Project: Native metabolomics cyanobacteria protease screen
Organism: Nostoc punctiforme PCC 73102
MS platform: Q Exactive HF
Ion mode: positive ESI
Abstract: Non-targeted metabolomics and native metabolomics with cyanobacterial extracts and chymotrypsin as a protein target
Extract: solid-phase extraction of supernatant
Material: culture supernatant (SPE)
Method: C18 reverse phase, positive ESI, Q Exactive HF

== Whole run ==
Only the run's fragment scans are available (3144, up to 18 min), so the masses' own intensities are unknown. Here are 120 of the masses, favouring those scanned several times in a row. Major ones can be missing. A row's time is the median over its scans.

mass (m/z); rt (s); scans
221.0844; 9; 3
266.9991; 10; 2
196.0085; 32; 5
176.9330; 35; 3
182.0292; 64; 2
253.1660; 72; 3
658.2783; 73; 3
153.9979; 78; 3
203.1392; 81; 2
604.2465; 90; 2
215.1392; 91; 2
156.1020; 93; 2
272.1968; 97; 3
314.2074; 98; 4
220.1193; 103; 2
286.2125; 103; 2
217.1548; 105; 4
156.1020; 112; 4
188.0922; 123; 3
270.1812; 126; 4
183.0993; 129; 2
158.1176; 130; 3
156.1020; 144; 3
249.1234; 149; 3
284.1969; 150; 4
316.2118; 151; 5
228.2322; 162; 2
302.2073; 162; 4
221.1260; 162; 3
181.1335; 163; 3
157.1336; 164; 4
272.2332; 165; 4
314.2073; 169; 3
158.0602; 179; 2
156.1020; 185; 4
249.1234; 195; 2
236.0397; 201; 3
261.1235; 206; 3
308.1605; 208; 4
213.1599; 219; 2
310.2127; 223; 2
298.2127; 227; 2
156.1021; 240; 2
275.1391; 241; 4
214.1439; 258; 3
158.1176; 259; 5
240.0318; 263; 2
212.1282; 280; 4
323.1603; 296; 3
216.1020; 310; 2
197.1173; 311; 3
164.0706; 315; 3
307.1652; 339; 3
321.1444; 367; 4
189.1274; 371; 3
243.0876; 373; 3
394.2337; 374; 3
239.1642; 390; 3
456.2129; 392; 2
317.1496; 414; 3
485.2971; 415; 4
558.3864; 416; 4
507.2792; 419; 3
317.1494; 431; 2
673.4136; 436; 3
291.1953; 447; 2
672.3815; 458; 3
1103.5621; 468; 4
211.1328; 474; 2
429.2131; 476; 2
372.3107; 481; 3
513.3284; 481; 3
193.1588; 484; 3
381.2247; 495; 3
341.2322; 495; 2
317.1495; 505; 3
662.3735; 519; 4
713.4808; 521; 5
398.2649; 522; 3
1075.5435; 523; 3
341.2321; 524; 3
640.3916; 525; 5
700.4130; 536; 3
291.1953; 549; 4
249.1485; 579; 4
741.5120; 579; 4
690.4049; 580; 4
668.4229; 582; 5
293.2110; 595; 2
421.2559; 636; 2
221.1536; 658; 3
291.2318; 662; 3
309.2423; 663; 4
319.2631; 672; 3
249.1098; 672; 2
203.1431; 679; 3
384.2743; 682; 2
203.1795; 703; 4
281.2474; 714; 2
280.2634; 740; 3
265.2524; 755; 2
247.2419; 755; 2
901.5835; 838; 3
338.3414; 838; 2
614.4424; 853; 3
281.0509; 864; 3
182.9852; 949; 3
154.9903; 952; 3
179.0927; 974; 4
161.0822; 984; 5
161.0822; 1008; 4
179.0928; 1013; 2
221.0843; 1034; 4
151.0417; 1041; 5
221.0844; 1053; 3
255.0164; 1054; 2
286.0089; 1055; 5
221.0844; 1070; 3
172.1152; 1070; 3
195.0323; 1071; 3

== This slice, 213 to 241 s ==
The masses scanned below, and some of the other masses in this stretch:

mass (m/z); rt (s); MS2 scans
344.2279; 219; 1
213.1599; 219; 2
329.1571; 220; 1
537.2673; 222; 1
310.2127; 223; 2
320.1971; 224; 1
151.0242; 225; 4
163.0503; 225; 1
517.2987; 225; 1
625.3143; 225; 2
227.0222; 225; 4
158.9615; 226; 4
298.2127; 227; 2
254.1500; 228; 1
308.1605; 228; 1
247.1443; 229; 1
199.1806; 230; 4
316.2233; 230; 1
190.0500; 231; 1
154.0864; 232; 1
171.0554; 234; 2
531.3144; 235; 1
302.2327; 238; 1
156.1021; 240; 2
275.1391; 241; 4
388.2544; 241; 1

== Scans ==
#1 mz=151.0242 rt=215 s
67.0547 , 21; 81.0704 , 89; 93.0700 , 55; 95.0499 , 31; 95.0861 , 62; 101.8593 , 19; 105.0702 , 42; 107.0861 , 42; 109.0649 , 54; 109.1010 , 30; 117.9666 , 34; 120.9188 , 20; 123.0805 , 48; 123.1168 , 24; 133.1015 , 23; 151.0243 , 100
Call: Unknown.

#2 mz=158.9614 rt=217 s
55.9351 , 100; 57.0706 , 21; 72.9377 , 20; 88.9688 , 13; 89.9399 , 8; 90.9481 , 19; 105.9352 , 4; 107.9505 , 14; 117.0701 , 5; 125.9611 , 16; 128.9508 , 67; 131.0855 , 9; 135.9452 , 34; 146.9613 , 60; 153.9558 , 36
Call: Reads as salt cluster ion.

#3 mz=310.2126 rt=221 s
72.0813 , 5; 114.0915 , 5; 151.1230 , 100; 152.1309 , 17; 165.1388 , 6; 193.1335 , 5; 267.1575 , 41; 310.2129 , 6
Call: Ion formula probably C16H28N3O3+.
Assigned peaks:
  72.0813: C4H10N+
  114.0915: C6H12NO+
  151.1230: C9H15N2+
  165.1388: C10H17N2+
  193.1335: C11H17N2O+
  267.1575: C13H21N3O3+•
  310.2129: precursor

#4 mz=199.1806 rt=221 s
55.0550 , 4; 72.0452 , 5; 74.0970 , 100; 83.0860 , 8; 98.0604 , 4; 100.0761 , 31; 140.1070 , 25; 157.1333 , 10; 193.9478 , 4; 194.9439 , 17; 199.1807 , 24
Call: Likely formula C11H22N2O ([M+H]+, ion C11H23N2O+).
Candidates for C11H22N2O [M+H]+, with the chance of each:
  3-cyclohexyl-1,1-diethylurea, CCN(CC)C(=O)NC1CCCCC1 0.20
  other 0.80
Assigned peaks:
  55.0550: C4H7+
  72.0452: C3H6NO+
  74.0970: C4H12N+
  83.0860: C6H11+
  98.0604: C5H8NO+
  100.0761: C5H10NO+
  140.1070: C8H14NO+
  157.1333: C8H17N2O+
  199.1807: precursor

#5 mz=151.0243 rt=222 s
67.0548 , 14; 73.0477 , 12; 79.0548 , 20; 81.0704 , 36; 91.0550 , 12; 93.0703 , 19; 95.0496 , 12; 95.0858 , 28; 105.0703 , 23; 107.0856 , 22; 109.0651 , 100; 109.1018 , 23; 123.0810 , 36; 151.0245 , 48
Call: Unassigned.

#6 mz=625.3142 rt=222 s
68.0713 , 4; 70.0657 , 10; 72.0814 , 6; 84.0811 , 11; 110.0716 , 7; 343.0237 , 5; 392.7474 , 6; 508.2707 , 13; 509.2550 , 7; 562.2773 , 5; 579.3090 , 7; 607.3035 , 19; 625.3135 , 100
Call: Precursor loses CH2O2 to 579.3090. Fragments with one fitting formula: 110.0716 C5H8N3+, 84.0811 C5H10N+, 72.0814 C4H10N+, 70.0657 C4H8N+.

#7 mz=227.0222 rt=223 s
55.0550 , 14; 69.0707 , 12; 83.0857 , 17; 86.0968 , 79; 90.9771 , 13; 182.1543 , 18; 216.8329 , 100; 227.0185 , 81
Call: Unknown.

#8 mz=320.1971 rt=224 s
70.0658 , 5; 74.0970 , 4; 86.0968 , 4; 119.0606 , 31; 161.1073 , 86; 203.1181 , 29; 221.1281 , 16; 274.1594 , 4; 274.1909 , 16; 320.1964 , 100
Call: Likely formula C17H25N3O3 ([M+H]+, ion C17H26N3O3+).
Assigned peaks:
  70.0658: C4H8N+
  74.0970: C4H12N+
  86.0968: C5H12N+
  119.0606: C7H7N2+
  161.1073: C10H13N2+
  203.1181: C12H15N2O+
  221.1281: C12H17N2O2+
  320.1964: precursor

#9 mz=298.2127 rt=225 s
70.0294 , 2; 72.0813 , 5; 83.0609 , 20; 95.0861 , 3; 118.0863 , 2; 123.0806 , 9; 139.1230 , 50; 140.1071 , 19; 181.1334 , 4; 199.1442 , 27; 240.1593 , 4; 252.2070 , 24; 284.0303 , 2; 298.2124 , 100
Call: Likely formula C15H27N3O3 ([M+H]+, ion C15H28N3O3+). Likely class: Carboxylic acids and derivatives.
Assigned peaks:
  70.0294: C3H4NO+
  72.0813: C4H10N+
  83.0609: C4H7N2+
  95.0861: C7H11+
  118.0863: C5H12NO2+
  123.0806: C8H11O+
  139.1230: C8H15N2+
  140.1071: C8H14NO+
  181.1334: C10H17N2O+
  199.1442: C10H19N2O2+
  240.1593: C13H22NO3+
  252.2070: C14H26N3O+
  298.2124: precursor

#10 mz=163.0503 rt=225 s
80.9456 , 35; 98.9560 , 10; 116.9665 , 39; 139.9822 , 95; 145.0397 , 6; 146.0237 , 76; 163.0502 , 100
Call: Ion formula C8H7N2O2+; adduct and structure open. Some main peaks are unassigned, so the spectrum may be mixed.

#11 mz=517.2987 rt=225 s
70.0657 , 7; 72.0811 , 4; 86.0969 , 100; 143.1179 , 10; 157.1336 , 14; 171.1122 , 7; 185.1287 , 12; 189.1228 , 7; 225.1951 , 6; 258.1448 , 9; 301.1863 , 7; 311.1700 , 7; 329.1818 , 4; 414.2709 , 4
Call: Fragments with one fitting formula: 157.1336 C8H17N2O+, 143.1179 C7H15N2O+, 86.0969 C5H12N+, 70.0657 C4H8N+.

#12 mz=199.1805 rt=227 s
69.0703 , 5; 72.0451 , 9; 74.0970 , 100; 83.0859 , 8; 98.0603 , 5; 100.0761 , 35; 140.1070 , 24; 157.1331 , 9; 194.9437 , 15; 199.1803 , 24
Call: Likely formula C11H22N2O ([M+H]+, ion C11H23N2O+).
Candidates for C11H22N2O [M+H]+, with the chance of each:
  3-cyclohexyl-1,1-diethylurea, CCN(CC)C(=O)NC1CCCCC1 0.20
  other 0.80
Assigned peaks:
  69.0703: C5H9+
  72.0451: C3H6NO+
  74.0970: C4H12N+
  83.0859: C6H11+
  98.0603: C5H8NO+
  100.0761: C5H10NO+
  140.1070: C8H14NO+
  157.1331: C8H17N2O+
  199.1803: precursor

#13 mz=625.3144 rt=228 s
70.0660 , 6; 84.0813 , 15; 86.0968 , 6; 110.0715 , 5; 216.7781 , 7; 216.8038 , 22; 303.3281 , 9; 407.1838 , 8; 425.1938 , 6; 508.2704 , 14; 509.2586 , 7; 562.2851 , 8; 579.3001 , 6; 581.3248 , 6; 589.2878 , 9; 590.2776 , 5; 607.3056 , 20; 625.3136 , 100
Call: Precursor loses H2O to 607.3056, H2O + NH3 to 590.2776, CO2 to 581.3248. Fragments with one fitting formula: 110.0715 C5H8N3+, 86.0968 C5H12N+, 84.0813 C5H10N+.

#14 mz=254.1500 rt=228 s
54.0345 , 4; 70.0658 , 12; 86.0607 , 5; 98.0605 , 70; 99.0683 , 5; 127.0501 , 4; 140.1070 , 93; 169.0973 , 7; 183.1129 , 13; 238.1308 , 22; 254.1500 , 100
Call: Ion formula probably C12H20N3O3+. The call may need more than this one scan.
Assigned peaks:
  54.0345: C3H4N+
  70.0658: C4H8N+
  86.0607: C4H8NO+
  98.0605: C5H8NO+
  127.0501: C5H7N2O2+
  140.1070: C8H14NO+
  169.0973: C8H13N2O2+
  183.1129: C9H15N2O2+
  238.1308: C12H18N2O3+•
  254.1500: precursor

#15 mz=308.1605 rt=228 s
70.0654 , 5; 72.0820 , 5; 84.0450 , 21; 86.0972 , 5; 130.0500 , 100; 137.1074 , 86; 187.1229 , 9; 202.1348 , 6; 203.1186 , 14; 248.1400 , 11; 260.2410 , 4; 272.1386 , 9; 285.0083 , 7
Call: Likely formula C15H21N3O4 ([M+H]+, ion C15H22N3O4+).
Assigned peaks:
  70.0654: C4H8N+
  84.0450: C4H6NO+
  86.0972: C5H12N+
  130.0500: C5H8NO3+
  137.1074: C8H13N2+
  187.1229: C12H15N2+
  202.1348: C12H16N3+
  203.1186: C12H15N2O+
  248.1400: C13H18N3O2+

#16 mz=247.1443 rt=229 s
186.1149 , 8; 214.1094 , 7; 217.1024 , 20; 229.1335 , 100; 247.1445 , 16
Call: Ion formula C14H19N2O2+; adduct and structure open.
Assigned peaks:
  229.1335: C14H17N2O+
  247.1445: precursor

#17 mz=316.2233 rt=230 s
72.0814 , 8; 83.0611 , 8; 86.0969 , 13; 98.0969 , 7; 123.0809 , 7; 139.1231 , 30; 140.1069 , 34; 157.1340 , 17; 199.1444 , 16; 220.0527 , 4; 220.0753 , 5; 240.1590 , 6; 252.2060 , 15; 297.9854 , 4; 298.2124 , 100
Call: Ion formula probably C15H30N3O4+.
Candidates for C15H29N3O4 [M+H]+, with the chance of each:
  CC(C)CC(NC(=O)C(CC(C)C)NC(=O)CCN)C(=O)O 0.22
  other 0.78
Assigned peaks:
  72.0814: C4H10N+
  83.0611: C4H7N2+
  86.0969: C5H12N+
  98.0969: C6H12N+
  123.0809: C8H11O+
  139.1231: C8H15N2+
  140.1069: C8H14NO+
  157.1340: C8H17N2O+
  199.1444: C10H19N2O2+
  240.1590: C13H22NO3+
  298.2124: C15H28N3O3+

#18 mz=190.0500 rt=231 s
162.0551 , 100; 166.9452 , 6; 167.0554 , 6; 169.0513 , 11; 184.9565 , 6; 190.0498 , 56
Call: [M+H]+ of C10H7NO3; best candidate, uncertain: Kynurenic acid, O=C(O)c1cc(=O)c2ccccc2[nH]1.
Candidates for C10H7NO3 [M+H]+, with the chance of each:
  Kynurenic acid, O=C(O)c1cc(=O)c2ccccc2[nH]1 0.51
  8-hydroxy-2-quinolinecarboxylic acid, O=C(O)c1ccc2cccc(O)c2n1 0.06
  other 0.43
Assigned peaks:
  162.0551: C9H8NO2+
  190.0498: precursor

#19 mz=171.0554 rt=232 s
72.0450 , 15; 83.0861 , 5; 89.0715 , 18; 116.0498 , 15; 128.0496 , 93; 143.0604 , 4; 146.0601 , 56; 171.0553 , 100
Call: Ion formula probably C10H7N2O+. The call may need more than this one scan.
Assigned peaks:
  116.0498: C8H6N+
  128.0496: C9H6N+
  143.0604: C9H7N2+
  171.0553: precursor

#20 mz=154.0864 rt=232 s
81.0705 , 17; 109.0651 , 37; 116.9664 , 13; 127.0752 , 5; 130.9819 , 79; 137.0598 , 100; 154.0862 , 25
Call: Ion formula C8H12NO2+; adduct and structure open.
Assigned peaks:
  81.0705: C6H9+
  109.0651: C7H9O+
  127.0752: C7H11O2+
  137.0598: C8H9O2+
  154.0862: precursor

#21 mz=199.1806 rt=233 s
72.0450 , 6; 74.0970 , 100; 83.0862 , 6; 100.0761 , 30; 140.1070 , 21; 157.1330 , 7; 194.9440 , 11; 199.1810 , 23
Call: Likely formula C11H22N2O ([M+H]+, ion C11H23N2O+). Likely class: Organic carbonic acids and derivatives.
Candidates for C11H22N2O [M+H]+, with the chance of each:
  3-cyclohexyl-1,1-diethylurea, CCN(CC)C(=O)NC1CCCCC1 0.20
  other 0.80
Assigned peaks:
  72.0450: C3H6NO+
  74.0970: C4H12N+
  83.0862: C6H11+
  100.0761: C5H10NO+
  140.1070: C8H14NO+
  157.1330: C8H17N2O+
  199.1810: precursor

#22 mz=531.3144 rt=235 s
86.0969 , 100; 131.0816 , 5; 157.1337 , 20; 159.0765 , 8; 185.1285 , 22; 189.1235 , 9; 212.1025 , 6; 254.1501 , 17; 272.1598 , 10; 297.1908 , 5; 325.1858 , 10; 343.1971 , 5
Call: Fragments with one fitting formula: 159.0765 C6H11N2O3+, 157.1337 C8H17N2O+, 86.0969 C5H12N+.

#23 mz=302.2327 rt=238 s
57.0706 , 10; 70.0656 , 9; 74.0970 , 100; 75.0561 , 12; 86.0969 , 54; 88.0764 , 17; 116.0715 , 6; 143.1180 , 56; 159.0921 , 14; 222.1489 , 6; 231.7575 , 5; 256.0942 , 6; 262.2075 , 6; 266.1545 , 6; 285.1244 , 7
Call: Ion formula probably C16H32NO4+.
Assigned peaks:
  57.0706: C4H9+
  70.0656: C4H8N+
  74.0970: C4H12N+
  86.0969: C5H12N+
  88.0764: C4H10NO+
  116.0715: C5H10NO2+
  222.1489: C13H20NO2+

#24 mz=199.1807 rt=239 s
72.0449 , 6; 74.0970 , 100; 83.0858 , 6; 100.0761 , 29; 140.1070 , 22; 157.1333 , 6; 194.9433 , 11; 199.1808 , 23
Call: Likely formula C11H22N2O ([M+H]+, ion C11H23N2O+).
Candidates for C11H22N2O [M+H]+, with the chance of each:
  3-cyclohexyl-1,1-diethylurea, CCN(CC)C(=O)NC1CCCCC1 0.20
  other 0.80
Assigned peaks:
  72.0449: C3H6NO+
  74.0970: C4H12N+
  83.0858: C6H11+
  100.0761: C5H10NO+
  140.1070: C8H14NO+
  157.1333: C8H17N2O+
  199.1808: precursor

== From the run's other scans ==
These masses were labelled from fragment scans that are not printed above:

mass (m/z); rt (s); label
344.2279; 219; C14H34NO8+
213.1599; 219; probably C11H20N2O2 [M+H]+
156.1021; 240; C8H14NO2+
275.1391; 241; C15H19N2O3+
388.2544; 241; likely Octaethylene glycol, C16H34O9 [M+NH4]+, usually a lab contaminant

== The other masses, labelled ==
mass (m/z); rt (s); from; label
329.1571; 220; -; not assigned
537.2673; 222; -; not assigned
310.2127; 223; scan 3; tentatively C16H28N3O3+
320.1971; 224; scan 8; probably C17H25N3O3 [M+H]+
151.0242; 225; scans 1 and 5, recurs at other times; not assigned (perhaps background, or a peak's tail)
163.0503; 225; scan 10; probably C8H7N2O2+ (the spectrum may be mixed)
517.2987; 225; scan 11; not assigned
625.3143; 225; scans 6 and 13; not assigned
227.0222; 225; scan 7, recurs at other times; not assigned (perhaps background, or a peak's tail)
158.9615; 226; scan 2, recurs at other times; probably a salt cluster ion (perhaps background, or a peak's tail)
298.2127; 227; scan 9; probably C15H27N3O3 [M+H]+
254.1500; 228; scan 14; tentatively C12H20N3O3+
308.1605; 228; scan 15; probably C15H21N3O4 [M+H]+
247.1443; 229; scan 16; C14H19N2O2+
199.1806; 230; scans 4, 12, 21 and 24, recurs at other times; probably C11H22N2O [M+H]+ (perhaps background, or a peak's tail)
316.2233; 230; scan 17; tentatively C15H30N3O4+
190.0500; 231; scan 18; tentatively Kynurenic acid, C10H7NO3 [M+H]+
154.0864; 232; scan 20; C8H12NO2+
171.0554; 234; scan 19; tentatively C10H7N2O+
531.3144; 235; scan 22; not assigned
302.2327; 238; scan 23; tentatively C16H32NO4+